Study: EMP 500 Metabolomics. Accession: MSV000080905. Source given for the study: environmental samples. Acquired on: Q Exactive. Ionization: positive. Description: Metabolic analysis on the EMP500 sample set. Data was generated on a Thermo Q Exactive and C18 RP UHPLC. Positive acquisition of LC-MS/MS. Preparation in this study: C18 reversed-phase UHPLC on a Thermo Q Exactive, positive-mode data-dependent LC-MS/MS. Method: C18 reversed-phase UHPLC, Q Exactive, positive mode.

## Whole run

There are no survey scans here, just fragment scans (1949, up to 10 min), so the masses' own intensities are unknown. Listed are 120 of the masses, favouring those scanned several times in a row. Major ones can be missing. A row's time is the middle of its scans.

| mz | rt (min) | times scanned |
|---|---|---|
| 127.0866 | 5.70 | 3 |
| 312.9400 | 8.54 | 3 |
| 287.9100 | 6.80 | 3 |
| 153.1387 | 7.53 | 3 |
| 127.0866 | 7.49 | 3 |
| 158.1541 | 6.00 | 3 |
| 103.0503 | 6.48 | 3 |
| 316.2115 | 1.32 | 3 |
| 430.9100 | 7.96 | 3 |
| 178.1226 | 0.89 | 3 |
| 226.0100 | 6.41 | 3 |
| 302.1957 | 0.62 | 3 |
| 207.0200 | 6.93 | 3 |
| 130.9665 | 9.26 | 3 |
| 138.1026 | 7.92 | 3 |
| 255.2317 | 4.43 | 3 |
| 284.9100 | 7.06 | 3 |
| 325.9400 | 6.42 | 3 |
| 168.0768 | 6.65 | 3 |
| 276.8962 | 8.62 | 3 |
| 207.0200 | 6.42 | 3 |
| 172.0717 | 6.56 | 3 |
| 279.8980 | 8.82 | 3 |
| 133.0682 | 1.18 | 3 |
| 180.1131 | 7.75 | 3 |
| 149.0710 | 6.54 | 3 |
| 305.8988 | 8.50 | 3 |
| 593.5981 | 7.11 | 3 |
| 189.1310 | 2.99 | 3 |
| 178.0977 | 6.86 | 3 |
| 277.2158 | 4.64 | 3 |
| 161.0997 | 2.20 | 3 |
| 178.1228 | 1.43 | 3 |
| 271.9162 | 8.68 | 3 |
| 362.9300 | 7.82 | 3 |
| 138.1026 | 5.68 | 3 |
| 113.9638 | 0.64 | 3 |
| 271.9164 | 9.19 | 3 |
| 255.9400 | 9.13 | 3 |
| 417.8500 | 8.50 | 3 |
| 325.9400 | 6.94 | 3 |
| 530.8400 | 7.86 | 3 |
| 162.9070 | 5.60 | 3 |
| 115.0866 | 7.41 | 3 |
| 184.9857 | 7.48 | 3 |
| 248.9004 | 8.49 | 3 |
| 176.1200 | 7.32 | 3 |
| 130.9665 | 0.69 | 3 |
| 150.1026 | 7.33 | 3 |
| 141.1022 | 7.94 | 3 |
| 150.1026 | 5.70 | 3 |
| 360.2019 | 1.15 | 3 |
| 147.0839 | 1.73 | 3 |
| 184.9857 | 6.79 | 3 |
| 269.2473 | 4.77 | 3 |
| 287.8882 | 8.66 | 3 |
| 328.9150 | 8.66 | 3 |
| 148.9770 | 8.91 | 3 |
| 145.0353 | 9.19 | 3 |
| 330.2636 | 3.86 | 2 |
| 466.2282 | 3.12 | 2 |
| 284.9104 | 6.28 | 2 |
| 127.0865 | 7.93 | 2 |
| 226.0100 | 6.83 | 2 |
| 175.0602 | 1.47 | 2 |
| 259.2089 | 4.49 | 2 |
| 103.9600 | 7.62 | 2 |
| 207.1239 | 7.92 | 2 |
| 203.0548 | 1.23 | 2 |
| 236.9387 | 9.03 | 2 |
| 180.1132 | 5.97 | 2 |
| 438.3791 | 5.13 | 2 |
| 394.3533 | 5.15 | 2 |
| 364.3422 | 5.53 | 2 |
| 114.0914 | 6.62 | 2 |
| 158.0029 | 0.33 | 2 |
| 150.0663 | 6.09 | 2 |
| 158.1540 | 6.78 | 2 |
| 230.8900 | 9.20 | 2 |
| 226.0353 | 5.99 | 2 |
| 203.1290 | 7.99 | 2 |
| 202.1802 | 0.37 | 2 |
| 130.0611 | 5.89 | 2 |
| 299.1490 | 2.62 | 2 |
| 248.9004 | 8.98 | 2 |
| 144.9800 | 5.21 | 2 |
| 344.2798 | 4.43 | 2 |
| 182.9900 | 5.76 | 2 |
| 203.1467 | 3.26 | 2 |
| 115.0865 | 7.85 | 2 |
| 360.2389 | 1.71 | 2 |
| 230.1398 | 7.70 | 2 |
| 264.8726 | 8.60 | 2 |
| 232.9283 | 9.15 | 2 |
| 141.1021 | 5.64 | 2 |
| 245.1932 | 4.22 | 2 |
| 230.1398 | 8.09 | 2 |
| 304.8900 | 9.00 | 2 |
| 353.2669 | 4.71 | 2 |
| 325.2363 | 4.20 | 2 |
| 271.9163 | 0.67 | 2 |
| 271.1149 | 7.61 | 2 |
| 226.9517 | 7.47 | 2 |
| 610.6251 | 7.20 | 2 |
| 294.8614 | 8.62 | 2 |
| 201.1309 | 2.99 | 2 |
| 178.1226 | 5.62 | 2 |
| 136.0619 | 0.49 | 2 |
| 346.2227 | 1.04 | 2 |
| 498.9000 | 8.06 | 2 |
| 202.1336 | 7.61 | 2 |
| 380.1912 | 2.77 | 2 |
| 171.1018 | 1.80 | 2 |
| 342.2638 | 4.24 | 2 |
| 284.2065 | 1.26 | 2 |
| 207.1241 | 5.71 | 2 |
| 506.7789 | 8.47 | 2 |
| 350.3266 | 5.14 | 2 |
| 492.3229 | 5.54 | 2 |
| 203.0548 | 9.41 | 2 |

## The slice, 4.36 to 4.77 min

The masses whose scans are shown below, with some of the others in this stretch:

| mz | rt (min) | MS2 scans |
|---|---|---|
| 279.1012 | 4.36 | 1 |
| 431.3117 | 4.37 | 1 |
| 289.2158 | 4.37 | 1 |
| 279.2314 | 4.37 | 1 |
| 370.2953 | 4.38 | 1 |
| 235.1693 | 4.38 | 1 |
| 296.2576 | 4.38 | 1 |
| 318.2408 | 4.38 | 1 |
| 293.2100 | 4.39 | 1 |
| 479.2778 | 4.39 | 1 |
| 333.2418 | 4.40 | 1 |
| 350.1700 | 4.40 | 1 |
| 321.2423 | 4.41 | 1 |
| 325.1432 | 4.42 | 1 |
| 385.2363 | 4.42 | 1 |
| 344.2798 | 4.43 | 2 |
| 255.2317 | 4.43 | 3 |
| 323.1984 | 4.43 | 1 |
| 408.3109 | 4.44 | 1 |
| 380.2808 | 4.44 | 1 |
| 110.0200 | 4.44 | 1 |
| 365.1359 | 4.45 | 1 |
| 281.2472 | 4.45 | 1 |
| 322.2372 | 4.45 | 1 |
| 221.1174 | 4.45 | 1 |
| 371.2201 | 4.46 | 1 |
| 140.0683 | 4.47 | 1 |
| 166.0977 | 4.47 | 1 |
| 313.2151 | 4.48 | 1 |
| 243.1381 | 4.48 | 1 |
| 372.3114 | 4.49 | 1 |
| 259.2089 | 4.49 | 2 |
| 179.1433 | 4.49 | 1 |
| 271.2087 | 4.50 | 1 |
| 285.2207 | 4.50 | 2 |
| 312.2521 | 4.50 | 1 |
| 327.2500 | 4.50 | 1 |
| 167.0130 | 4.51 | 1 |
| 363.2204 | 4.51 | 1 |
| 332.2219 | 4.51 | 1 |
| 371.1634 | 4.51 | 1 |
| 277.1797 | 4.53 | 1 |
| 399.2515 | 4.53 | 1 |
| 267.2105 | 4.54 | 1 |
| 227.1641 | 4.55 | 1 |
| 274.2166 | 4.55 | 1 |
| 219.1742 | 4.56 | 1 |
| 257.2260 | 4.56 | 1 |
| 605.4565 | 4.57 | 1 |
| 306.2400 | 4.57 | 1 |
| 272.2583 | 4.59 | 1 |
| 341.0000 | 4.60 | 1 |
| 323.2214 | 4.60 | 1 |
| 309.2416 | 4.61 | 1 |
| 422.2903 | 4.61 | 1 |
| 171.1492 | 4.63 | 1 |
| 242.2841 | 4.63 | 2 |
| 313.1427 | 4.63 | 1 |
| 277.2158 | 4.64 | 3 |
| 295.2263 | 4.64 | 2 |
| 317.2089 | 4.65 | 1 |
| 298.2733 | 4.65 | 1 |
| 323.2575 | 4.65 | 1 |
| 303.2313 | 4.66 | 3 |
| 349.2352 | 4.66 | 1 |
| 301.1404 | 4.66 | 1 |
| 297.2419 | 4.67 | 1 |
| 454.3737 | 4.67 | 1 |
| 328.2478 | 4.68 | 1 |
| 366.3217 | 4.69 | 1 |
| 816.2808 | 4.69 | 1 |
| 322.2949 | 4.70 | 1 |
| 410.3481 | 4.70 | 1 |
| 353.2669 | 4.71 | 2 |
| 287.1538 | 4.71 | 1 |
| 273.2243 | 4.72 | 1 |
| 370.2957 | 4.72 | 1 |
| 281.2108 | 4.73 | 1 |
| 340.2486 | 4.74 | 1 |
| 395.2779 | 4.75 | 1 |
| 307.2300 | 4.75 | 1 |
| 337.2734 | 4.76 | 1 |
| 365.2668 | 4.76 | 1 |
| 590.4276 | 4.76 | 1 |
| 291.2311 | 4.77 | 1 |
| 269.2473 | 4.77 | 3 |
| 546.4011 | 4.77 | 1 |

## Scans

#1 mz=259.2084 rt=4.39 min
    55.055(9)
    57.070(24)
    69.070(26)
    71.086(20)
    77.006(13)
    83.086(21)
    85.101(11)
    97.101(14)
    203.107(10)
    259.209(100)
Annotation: Ion formula probably C15H31OS+.
Peak formulas, by exact mass:
- 55.055: C4H7+
- 57.070: C4H9+
- 69.070: C5H9+
- 71.086: C5H11+
- 77.006: C2H5OS+
- 83.086: C6H11+
- 85.101: C6H13+
- 97.101: C7H13+
- 259.209: C15H31OS+ precursor
Structure candidates for C15H30OS [M+H]+, most likely first:
- 1-sulfinylpentadecane, CCCCCCCCCCCCCCC=S=O, p=0.10
- not listed, p=0.90

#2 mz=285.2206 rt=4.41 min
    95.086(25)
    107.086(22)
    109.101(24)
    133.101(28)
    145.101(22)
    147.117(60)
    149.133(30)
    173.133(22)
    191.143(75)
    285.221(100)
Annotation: Ion formula C20H29O+; adduct and structure open.
Peak formulas, by exact mass:
- 95.086: C7H11+
- 107.086: C8H11+
- 109.101: C8H13+
- 133.101: C10H13+
- 145.101: C11H13+
- 147.117: C11H15+
- 149.133: C11H17+
- 173.133: C13H17+
- 191.143: C13H19O+
- 285.221: C20H29O+ precursor

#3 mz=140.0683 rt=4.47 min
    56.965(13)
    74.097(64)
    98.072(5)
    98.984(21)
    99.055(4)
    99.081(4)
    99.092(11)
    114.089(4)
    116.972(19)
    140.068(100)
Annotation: By mass alone: 99.055 C4H7N2O+.

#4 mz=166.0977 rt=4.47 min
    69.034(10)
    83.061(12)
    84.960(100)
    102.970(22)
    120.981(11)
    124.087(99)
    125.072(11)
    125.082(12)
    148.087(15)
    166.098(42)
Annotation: Ion formula probably C8H12N3O+.
Peak formulas, by exact mass:
- 69.034: C4H5O+
- 83.061: C4H7N2+
- 124.087: C6H10N3+
- 125.072: C6H9N2O+
- 148.087: C8H10N3+
- 166.098: C8H12N3O+ precursor
Structure candidates for C8H11N3O [M+H]+, most likely first:
- N-(4,6-dimethylpyrimidin-2-yl)acetamide, CC(=O)Nc1nc(C)cc(C)n1, p=0.04
- 1-(4,6-dimethyl-1,3,5-triazin-2-yl)propan-2-one, CC(=O)Cc1nc(C)nc(C)n1, p=0.03
- N-(2,6-dimethylpyrimidin-4-yl)acetamide, CC(=O)Nc1cc(C)nc(C)n1 (in silico), p=0.03
- not listed, p=0.90

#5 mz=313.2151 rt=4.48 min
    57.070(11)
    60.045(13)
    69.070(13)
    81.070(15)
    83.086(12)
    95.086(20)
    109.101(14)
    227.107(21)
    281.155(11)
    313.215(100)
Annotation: Ion formula probably C21H29O2+.
Peak formulas, by exact mass:
- 57.070: C4H9+
- 69.070: C5H9+
- 81.070: C6H9+
- 83.086: C6H11+
- 95.086: C7H11+
- 109.101: C8H13+
- 227.107: C15H15O2+
- 313.215: C21H29O2+ precursor

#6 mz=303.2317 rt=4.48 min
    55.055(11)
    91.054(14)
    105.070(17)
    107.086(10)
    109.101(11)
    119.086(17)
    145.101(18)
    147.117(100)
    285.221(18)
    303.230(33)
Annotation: Ion formula C20H31O2+; adduct and structure open.
Peak formulas, by exact mass:
- 55.055: C4H7+
- 91.054: C7H7+
- 105.070: C8H9+
- 107.086: C8H11+
- 109.101: C8H13+
- 119.086: C9H11+
- 145.101: C11H13+
- 147.117: C11H15+
- 285.221: C20H29O+
- 303.230: C20H31O2+ precursor

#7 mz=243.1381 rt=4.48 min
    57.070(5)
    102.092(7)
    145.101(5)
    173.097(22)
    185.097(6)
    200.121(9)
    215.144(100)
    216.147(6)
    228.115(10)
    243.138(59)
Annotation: Ion C16H19O2+, likely [M+H]+ of C16H18O2; structure open.
Peak formulas, by exact mass:
- 57.070: C4H9+
- 145.101: C11H13+
- 173.097: C12H13O+
- 185.097: C13H13O+
- 215.144: C15H19O+
- 228.115: C15H16O2+•
- 243.138: C16H19O2+ precursor

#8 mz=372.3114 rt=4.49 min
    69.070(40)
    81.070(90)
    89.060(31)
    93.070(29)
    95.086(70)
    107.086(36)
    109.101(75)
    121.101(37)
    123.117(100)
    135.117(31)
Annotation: Ion formula C21H42NO4+; adduct and structure open.
Peak formulas, by exact mass:
- 69.070: C5H9+
- 81.070: C6H9+
- 93.070: C7H9+
- 95.086: C7H11+
- 107.086: C8H11+
- 109.101: C8H13+
- 121.101: C9H13+
- 123.117: C9H15+
- 135.117: C10H15+

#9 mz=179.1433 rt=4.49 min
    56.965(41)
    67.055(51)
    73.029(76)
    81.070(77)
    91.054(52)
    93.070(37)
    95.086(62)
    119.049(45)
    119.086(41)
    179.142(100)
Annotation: Ion formula C12H19O+; adduct and structure open. May be an in-source fragment.
Peak formulas, by exact mass:
- 67.055: C5H7+
- 81.070: C6H9+
- 91.054: C7H7+
- 93.070: C7H9+
- 95.086: C7H11+
- 119.086: C9H11+
- 179.142: C12H19O+ precursor

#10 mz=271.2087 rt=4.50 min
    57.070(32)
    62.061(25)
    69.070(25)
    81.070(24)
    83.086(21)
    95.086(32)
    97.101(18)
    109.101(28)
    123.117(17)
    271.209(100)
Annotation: Ion C16H31OS+, likely [M+H]+ of C16H30OS; structure open. A better scan would help confirm this.
Peak formulas, by exact mass:
- 57.070: C4H9+
- 69.070: C5H9+
- 81.070: C6H9+
- 83.086: C6H11+
- 95.086: C7H11+
- 97.101: C7H13+
- 109.101: C8H13+
- 123.117: C9H15+
- 271.209: C16H31OS+ precursor

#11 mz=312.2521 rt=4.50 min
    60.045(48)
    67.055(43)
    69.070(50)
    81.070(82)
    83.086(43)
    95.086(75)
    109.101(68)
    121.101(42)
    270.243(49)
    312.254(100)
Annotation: Ion formula probably C18H34NO3+.
Peak formulas, by exact mass:
- 60.045: C2H6NO+
- 67.055: C5H7+
- 69.070: C5H9+
- 81.070: C6H9+
- 83.086: C6H11+
- 95.086: C7H11+
- 109.101: C8H13+
- 121.101: C9H13+
- 270.243: C16H32NO2+
- 312.254: C18H34NO3+ precursor

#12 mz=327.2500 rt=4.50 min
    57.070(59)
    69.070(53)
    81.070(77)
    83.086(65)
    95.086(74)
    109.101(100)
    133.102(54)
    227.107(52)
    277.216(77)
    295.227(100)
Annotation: Ion C19H35O4+, likely [M+H]+ of C19H34O4; structure open.
Peak formulas, by exact mass:
- 57.070: C4H9+
- 69.070: C5H9+
- 81.070: C6H9+
- 83.086: C6H11+
- 95.086: C7H11+
- 109.101: C8H13+
- 133.102: C10H13+
- 277.216: C18H29O2+
- 295.227: C18H31O3+

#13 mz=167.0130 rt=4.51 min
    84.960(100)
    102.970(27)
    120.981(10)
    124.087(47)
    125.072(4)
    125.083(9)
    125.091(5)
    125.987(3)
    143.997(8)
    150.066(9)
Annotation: Likely calcium adduct ion: CaC5H7N2O2+.

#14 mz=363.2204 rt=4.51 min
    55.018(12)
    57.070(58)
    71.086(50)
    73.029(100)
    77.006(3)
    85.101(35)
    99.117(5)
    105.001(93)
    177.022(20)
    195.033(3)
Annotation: Ion formula probably C18H35O5S+.
Peak formulas, by exact mass:
- 55.018: C3H3O+
- 57.070: C4H9+
- 71.086: C5H11+
- 73.029: C3H5O2+
- 85.101: C6H13+
- 99.117: C7H15+
- 105.001: C3H5O2S+
- 177.022: C6H9O4S+
Structure candidates for C18H34O5S [M+H]+, most likely first:
- CCCCCCCCCCCCOC(=O)CCS(=O)CCC(=O)O (in silico), p=0.17
- not listed, p=0.83

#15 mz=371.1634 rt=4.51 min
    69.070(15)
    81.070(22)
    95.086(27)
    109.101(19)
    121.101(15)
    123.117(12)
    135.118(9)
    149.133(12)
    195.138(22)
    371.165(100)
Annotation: By mass alone: 149.133 C11H17+, 135.118 C10H15+, 123.117 C9H15+, 121.101 C9H13+, 109.101 C8H13+, 95.086 C7H11+, 81.070 C6H9+, 69.070 C5H9+.

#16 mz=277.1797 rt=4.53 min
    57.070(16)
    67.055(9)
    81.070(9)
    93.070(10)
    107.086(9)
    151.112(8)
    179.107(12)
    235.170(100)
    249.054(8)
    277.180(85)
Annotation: Ion formula C17H25O3+; adduct and structure open.
Peak formulas, by exact mass:
- 57.070: C4H9+
- 67.055: C5H7+
- 81.070: C6H9+
- 93.070: C7H9+
- 107.086: C8H11+
- 151.112: C10H15O+
- 179.107: C11H15O2+
- 235.170: C15H23O2+
- 277.180: C17H25O3+ precursor

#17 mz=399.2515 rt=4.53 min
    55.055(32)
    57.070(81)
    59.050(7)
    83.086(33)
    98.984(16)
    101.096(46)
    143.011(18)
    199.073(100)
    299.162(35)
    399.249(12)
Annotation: [M+H]+ of C18H39O7P: Tri(butoxyethyl)phosphate, CCCCOCCOP(=O)(OCCOCCCC)OCCOCCCC. Likely class: Organic phosphoric acids and derivatives.
Peak formulas, by exact mass:
- 55.055: C4H7+
- 57.070: C4H9+ from *CCCC
- 59.050: C3H7O+
- 83.086: C6H11+
- 98.984: H4O4P+
- 101.096: C6H13O+ from *CCOCCCC
- 143.011: C2H8O5P+
- 199.073: C6H16O5P+
- 299.162: C12H28O6P+ from *OP(=O)(OCCOCCCC)OCCOCCCC
- 399.249: C18H40O7P+ precursor
Structure candidates for C18H39O7P [M+H]+, most likely first:
- Tri(butoxyethyl)phosphate, CCCCOCCOP(=O)(OCCOCCCC)OCCOCCCC, p=0.96
- not listed, p=0.04

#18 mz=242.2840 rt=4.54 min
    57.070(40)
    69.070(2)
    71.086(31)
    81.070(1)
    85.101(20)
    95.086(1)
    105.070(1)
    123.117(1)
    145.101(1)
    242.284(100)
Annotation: Ion formula C16H36N+; adduct and structure open. Likely class: Organonitrogen compounds.
Peak formulas, by exact mass:
- 57.070: C4H9+
- 69.070: C5H9+
- 71.086: C5H11+
- 85.101: C6H13+
- 242.284: C16H36N+ precursor

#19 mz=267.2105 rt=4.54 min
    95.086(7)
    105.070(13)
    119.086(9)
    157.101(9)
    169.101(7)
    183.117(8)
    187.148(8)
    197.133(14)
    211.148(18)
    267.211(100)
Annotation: Ion formula C20H27+; adduct and structure open.
Peak formulas, by exact mass:
- 95.086: C7H11+
- 105.070: C8H9+
- 119.086: C9H11+
- 157.101: C12H13+
- 169.101: C13H13+
- 183.117: C14H15+
- 187.148: C14H19+
- 197.133: C15H17+
- 211.148: C16H19+
- 267.211: C20H27+ precursor

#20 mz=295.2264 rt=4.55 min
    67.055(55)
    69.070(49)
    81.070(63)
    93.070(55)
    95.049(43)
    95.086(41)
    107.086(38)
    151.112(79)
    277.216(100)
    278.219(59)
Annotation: Ion formula C18H31O3+; adduct and structure open. Likely class: Fatty Acyls.
Peak formulas, by exact mass:
- 67.055: C5H7+
- 69.070: C5H9+
- 81.070: C6H9+
- 93.070: C7H9+
- 95.049: C6H7O+
- 95.086: C7H11+
- 107.086: C8H11+
- 151.112: C10H15O+
- 277.216: C18H29O2+

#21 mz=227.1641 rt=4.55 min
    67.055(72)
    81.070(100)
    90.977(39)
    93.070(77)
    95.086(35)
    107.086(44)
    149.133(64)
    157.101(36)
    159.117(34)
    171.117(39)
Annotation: Ion C13H23O3+, likely [M+H]+ of C13H22O3; structure open. Likely class: Fatty Acyls.
Peak formulas, by exact mass:
- 67.055: C5H7+
- 81.070: C6H9+
- 93.070: C7H9+
- 95.086: C7H11+
- 107.086: C8H11+
- 149.133: C11H17+
- 157.101: C12H13+
- 159.117: C12H15+

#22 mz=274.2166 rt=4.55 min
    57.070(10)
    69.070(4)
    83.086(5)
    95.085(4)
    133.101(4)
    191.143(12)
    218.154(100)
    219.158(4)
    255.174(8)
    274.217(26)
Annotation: Ion formula C18H28NO+; adduct and structure open.
Peak formulas, by exact mass:
- 57.070: C4H9+
- 83.086: C6H11+
- 95.085: C7H11+
- 191.143: C13H19O+
- 218.154: C14H20NO+
- 274.217: C18H28NO+ precursor

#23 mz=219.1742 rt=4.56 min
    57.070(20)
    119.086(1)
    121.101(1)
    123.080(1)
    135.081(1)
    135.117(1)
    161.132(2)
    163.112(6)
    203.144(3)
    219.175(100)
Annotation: Ion formula C15H23O+; adduct and structure open.
Peak formulas, by exact mass:
- 57.070: C4H9+
- 119.086: C9H11+
- 121.101: C9H13+
- 135.081: C9H11O+
- 135.117: C10H15+
- 161.132: C12H17+
- 163.112: C11H15O+
- 203.144: C14H19O+
- 219.175: C15H23O+ precursor

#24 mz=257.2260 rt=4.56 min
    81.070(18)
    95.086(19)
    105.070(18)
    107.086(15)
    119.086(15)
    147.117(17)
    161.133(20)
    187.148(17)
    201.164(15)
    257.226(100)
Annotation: Ion formula C19H29+; adduct and structure open.
Peak formulas, by exact mass:
- 81.070: C6H9+
- 95.086: C7H11+
- 105.070: C8H9+
- 107.086: C8H11+
- 119.086: C9H11+
- 147.117: C11H15+
- 161.133: C12H17+
- 187.148: C14H19+
- 201.164: C15H21+
- 257.226: C19H29+ precursor
Structure candidates, most likely first:
- Androstane-3,17-diol, CC12CCC3C(CCC4CC(O)CCC43C)C1CCC2O as [M+H-2H2O]+, p=0.08
- CC12CCCC1C1CC=C3CC(O)CCC3(C)C1CC2 as [M+H-H2O]+, p=0.08
- CC12CCCC=C1CCC1C2CCC2(C)C(O)CCC12 as [M+H-H2O]+, p=0.08
- not listed, p=0.76

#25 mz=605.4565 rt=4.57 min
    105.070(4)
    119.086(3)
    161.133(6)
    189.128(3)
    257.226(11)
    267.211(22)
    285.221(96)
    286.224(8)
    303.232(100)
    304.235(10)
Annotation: Ion formula C40H61O4+; adduct and structure open.
Peak formulas, by exact mass:
- 161.133: C12H17+
- 257.226: C19H29+
- 267.211: C20H27+
- 285.221: C20H29O+
- 303.232: C20H31O2+

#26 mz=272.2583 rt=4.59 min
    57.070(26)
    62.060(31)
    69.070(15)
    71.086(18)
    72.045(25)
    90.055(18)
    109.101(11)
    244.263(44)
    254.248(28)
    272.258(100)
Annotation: Lipid: NAE 14:0 (C16H33NO2, [M+H]+).
Peak formulas, by exact mass:
- 57.070: C4H9+
- 62.060: C2H8NO+
- 69.070: C5H9+
- 71.086: C5H11+
- 72.045: C3H6NO+
- 90.055: C3H8NO2+
- 109.101: C8H13+
- 244.263: C15H34NO+
- 254.248: C16H32NO+
- 272.258: C16H34NO2+ precursor

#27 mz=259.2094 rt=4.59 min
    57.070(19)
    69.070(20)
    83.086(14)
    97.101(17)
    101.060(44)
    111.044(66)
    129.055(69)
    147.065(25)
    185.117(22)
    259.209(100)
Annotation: By mass alone: 97.101 C7H13+, 83.086 C6H11+, 69.070 C5H9+, 57.070 C4H9+.

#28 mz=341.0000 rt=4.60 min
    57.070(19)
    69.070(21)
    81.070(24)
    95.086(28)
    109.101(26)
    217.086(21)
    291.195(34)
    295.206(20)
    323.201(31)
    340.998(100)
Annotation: By mass alone: 109.101 C8H13+, 95.086 C7H11+, 81.070 C6H9+, 69.070 C5H9+, 57.070 C4H9+.

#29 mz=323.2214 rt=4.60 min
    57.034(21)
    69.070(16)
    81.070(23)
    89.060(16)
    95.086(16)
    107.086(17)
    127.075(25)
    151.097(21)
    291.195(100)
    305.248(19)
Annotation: Ion formula C19H31O4+; adduct and structure open.
Peak formulas, by exact mass:
- 57.034: C3H5O+
- 69.070: C5H9+
- 81.070: C6H9+
- 95.086: C7H11+
- 107.086: C8H11+
- 127.075: C7H11O2+
- 151.097: C6H15O4+
- 291.195: C18H27O3+

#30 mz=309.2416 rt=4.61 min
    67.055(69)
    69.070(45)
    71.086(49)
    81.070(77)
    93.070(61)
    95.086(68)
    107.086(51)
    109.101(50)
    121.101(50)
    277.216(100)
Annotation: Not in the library, but it fragments like FA 18:3;O offset by +14.0157 = +CH2. Ion C19H33O3+, neutral C19H32O3. Most simply one more CH2 (methylated form or homolog), position undetermined. Treat the relationship as a lead only.
Peak formulas, by exact mass:
- 67.055: C5H7+
- 69.070: C5H9+
- 71.086: C5H11+
- 81.070: C6H9+
- 93.070: C7H9+
- 95.086: C7H11+
- 107.086: C8H11+
- 109.101: C8H13+
- 121.101: C9H13+
- 277.216: C18H29O2+

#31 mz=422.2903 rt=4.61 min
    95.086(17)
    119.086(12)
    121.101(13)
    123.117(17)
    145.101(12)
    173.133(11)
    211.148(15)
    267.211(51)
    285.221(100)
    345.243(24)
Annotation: Ion C24H40NO5+, likely [M+NH4]+ of C24H36O5; structure open.
Peak formulas, by exact mass:
- 95.086: C7H11+
- 119.086: C9H11+
- 121.101: C9H13+
- 123.117: C9H15+
- 145.101: C11H13+
- 173.133: C13H17+
- 211.148: C16H19+
- 285.221: C20H29O+
- 345.243: C22H33O3+

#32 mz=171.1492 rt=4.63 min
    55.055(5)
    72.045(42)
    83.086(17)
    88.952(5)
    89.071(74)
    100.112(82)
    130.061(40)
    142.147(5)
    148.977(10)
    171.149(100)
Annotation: Ion C9H19N2O+, likely [M+H]+ of C9H18N2O; structure open.
Peak formulas, by exact mass:
- 55.055: C4H7+
- 72.045: C3H6NO+
- 83.086: C6H11+
- 89.071: C3H9N2O+
- 100.112: C6H14N+
- 171.149: C9H19N2O+ precursor

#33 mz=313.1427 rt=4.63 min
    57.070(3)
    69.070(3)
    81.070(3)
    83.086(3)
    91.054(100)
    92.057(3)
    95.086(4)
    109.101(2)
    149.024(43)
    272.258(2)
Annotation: Ion formula C19H21O4+; adduct and structure open.
Peak formulas, by exact mass:
- 91.054: C7H7+
- 149.024: C8H5O3+

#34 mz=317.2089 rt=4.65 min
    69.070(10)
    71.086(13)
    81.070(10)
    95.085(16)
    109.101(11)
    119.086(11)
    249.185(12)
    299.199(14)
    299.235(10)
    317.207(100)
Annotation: Candidate ion formulas, none certain: C18H30NaO3+, score 0.54. If right, neutral C18H30O3, [M+Na]+. Assuming C18H30NaO3+: assigned product ions: 299.199 C18H28NaO2+, 249.185 C16H25O2+, 119.086 C9H11+, 109.101 C8H13+, 95.085 C7H11+, 81.070 C6H9+, 71.086 C5H11+, 69.070 C5H9+. Mass differences fit H2O to 299.199.

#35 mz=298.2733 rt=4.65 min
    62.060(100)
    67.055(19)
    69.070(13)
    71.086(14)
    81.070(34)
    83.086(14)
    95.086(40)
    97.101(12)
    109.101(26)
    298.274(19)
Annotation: Level 3: NAE 16:1 | C18H35NO2 | [M+H]+.
Peak formulas, by exact mass:
- 62.060: C2H8NO+
- 67.055: C5H7+
- 69.070: C5H9+
- 71.086: C5H11+
- 81.070: C6H9+
- 83.086: C6H11+
- 95.086: C7H11+
- 97.101: C7H13+
- 109.101: C8H13+
- 298.274: C18H36NO2+ precursor

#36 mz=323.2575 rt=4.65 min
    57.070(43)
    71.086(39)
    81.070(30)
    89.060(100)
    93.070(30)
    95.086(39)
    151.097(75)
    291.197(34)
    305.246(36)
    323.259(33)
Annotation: Ion C20H35O3+, likely [M+H]+ of C20H34O3; structure open.
Peak formulas, by exact mass:
- 57.070: C4H9+
- 71.086: C5H11+
- 81.070: C6H9+
- 93.070: C7H9+
- 95.086: C7H11+
- 323.259: C20H35O3+ precursor

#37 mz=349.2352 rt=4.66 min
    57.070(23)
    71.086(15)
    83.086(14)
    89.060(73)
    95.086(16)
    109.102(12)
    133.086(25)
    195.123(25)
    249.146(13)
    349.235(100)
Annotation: Ion C19H34NaO4+, likely [M+Na]+ of C19H34O4; structure open.
Peak formulas, by exact mass:
- 57.070: C4H9+
- 71.086: C5H11+
- 83.086: C6H11+
- 95.086: C7H11+
- 109.102: C8H13+
- 249.146: C13H22NaO3+
- 349.235: C19H34NaO4+ precursor

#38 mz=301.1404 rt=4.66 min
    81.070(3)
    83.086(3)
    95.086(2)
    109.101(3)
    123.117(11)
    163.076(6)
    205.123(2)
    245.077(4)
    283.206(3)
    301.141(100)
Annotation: Ion formula probably C16H22NaO4+.
Peak formulas, by exact mass:
- 81.070: C6H9+
- 83.086: C6H11+
- 95.086: C7H11+
- 109.101: C8H13+
- 123.117: C9H15+
- 163.076: C10H11O2+
- 205.123: C13H17O2+
- 245.077: C12H14NaO4+
- 301.141: C16H22NaO4+ precursor

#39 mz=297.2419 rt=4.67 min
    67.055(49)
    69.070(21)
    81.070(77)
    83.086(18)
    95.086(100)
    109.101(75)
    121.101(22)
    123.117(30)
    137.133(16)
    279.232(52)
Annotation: Ion formula C18H33O3+; adduct and structure open.
Peak formulas, by exact mass:
- 67.055: C5H7+
- 69.070: C5H9+
- 81.070: C6H9+
- 83.086: C6H11+
- 95.086: C7H11+
- 109.101: C8H13+
- 121.101: C9H13+
- 123.117: C9H15+
- 137.133: C10H17+
- 279.232: C18H31O2+

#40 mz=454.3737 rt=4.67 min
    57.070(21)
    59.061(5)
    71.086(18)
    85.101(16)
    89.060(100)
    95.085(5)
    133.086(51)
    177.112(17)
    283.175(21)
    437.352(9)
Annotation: Tentatively CCCCCCCCCCCOCCOCCOCCOCCOCCOCCO or a related isomer (C23H48O7, [M+NH4]+).
Peak formulas, by exact mass:
- 57.070: C4H9+
- 71.086: C5H11+
- 85.101: C6H13+
- 89.060: C4H9O2+
- 95.085: C7H11+
- 133.086: C6H13O3+
- 177.112: C8H17O4+
- 283.175: C12H27O7+

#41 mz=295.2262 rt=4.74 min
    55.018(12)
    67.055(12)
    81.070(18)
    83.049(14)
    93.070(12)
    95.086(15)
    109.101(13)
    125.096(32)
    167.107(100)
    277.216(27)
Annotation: Ion C18H31O3+, likely [M+H]+ of C18H30O3; structure open.
Peak formulas, by exact mass:
- 55.018: C3H3O+
- 67.055: C5H7+
- 81.070: C6H9+
- 83.049: C5H7O+
- 93.070: C7H9+
- 95.086: C7H11+
- 109.101: C8H13+
- 125.096: C8H13O+
- 167.107: C10H15O2+
- 277.216: C18H29O2+

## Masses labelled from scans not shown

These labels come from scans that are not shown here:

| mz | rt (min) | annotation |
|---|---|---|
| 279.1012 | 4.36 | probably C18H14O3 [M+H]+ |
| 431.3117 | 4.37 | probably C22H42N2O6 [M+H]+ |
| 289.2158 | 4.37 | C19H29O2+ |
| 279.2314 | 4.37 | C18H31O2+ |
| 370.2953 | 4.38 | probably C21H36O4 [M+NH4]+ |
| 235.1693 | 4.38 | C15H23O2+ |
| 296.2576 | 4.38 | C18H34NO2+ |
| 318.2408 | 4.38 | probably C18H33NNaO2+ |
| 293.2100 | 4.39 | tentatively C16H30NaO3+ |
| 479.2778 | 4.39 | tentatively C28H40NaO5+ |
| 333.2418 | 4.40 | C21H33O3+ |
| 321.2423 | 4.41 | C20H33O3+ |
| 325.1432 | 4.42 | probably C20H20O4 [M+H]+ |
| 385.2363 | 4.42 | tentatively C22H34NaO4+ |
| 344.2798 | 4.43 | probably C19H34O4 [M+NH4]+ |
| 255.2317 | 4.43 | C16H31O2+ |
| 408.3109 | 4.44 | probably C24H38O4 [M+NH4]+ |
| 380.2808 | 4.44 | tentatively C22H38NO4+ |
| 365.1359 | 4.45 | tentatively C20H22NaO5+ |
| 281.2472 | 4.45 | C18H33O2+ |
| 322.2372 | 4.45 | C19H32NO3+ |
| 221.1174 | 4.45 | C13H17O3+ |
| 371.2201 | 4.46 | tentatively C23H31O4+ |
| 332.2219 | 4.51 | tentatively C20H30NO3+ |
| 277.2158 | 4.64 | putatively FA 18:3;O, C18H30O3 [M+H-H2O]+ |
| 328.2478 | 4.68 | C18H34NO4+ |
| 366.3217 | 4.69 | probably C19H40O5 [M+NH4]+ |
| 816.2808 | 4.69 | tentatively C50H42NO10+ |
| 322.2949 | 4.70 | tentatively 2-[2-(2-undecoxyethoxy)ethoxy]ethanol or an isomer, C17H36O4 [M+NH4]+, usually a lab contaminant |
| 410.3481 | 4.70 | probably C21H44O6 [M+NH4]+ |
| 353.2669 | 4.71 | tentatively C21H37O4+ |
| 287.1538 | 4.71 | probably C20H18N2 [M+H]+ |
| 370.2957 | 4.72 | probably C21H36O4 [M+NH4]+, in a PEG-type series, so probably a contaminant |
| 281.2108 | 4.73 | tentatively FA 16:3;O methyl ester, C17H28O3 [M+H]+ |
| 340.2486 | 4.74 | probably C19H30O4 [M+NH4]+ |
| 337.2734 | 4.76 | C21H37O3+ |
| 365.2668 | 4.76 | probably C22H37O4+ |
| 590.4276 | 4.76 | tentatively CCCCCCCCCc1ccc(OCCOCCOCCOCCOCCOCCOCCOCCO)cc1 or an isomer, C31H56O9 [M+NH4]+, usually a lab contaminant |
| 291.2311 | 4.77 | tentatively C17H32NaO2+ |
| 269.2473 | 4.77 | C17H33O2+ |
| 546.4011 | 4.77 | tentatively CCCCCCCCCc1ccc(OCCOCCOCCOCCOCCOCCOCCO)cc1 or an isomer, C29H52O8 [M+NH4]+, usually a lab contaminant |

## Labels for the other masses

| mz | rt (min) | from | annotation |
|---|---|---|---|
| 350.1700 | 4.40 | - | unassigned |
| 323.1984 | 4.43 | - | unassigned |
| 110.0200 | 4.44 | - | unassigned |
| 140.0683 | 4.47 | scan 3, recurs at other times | unassigned (perhaps background, or a peak's tail) |
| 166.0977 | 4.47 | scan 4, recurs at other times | tentatively C8H12N3O+ (perhaps background, or a peak's tail) |
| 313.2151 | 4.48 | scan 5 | tentatively C21H29O2+ |
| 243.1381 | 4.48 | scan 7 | probably C16H18O2 [M+H]+ |
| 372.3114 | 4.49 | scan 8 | C21H42NO4+ |
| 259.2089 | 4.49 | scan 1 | tentatively C15H31OS+ |
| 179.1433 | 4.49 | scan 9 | C12H19O+ |
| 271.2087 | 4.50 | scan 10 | probably C16H30OS [M+H]+ |
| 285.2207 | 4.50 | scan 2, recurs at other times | C20H29O+ (perhaps background, or a peak's tail) |
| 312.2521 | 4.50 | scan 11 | tentatively C18H34NO3+ |
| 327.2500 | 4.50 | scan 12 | probably C19H34O4 [M+H]+ |
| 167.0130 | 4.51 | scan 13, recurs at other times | probably a calcium adduct ion (perhaps background, or a peak's tail) |
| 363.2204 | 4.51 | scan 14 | tentatively C18H35O5S+ |
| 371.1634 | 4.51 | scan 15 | unassigned |
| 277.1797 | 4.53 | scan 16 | C17H25O3+ |
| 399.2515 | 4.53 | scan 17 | Tri(butoxyethyl)phosphate, C18H39O7P [M+H]+, usually a lab contaminant |
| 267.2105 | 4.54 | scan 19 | C20H27+ |
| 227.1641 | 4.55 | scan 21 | probably C13H22O3 [M+H]+ |
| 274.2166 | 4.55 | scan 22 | C18H28NO+ |
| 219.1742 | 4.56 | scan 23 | C15H23O+ |
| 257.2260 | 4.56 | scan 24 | C19H29+ |
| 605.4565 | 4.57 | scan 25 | C40H61O4+ |
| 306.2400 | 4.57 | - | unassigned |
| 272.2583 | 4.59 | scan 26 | NAE 14:0, C16H33NO2 [M+H]+ |
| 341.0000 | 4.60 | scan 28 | unassigned |
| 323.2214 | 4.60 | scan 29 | C19H31O4+ |
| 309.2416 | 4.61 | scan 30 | C19H33O3+ |
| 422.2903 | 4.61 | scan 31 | probably C24H36O5 [M+NH4]+ |
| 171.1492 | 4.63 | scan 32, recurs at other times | probably C9H18N2O [M+H]+ (perhaps background, or a peak's tail) |
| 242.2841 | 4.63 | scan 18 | C16H36N+ |
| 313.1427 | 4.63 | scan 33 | C19H21O4+ |
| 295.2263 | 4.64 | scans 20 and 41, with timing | probably [M+H]+ of the molecule that gives 277.2158 (putatively FA 18:3;O) |
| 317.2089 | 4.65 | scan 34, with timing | probably [M+Na]+ of the molecule that gives 277.2158 (putatively FA 18:3;O) |
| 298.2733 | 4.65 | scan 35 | NAE 16:1, C18H35NO2 [M+H]+ |
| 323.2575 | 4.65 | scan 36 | probably C20H34O3 [M+H]+ |
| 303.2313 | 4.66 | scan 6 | C20H31O2+ |
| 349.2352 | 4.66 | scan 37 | probably C19H34O4 [M+Na]+ |
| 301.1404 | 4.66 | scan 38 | tentatively C16H22NaO4+ |
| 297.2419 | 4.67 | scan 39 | C18H33O3+ |
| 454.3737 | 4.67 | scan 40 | tentatively CCCCCCCCCCCOCCOCCOCCOCCOCCOCCO or an isomer, C23H48O7 [M+NH4]+, usually a lab contaminant |
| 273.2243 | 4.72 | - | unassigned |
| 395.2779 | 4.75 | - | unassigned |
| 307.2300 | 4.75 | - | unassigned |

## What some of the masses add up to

- At 4.64 min, 3 masses probably come from one molecule, putatively FA 18:3;O (C18H30O3): 277.2158 [M+H-H2O]+, 295.2263 [M+H]+ and 317.2089 [M+Na]+.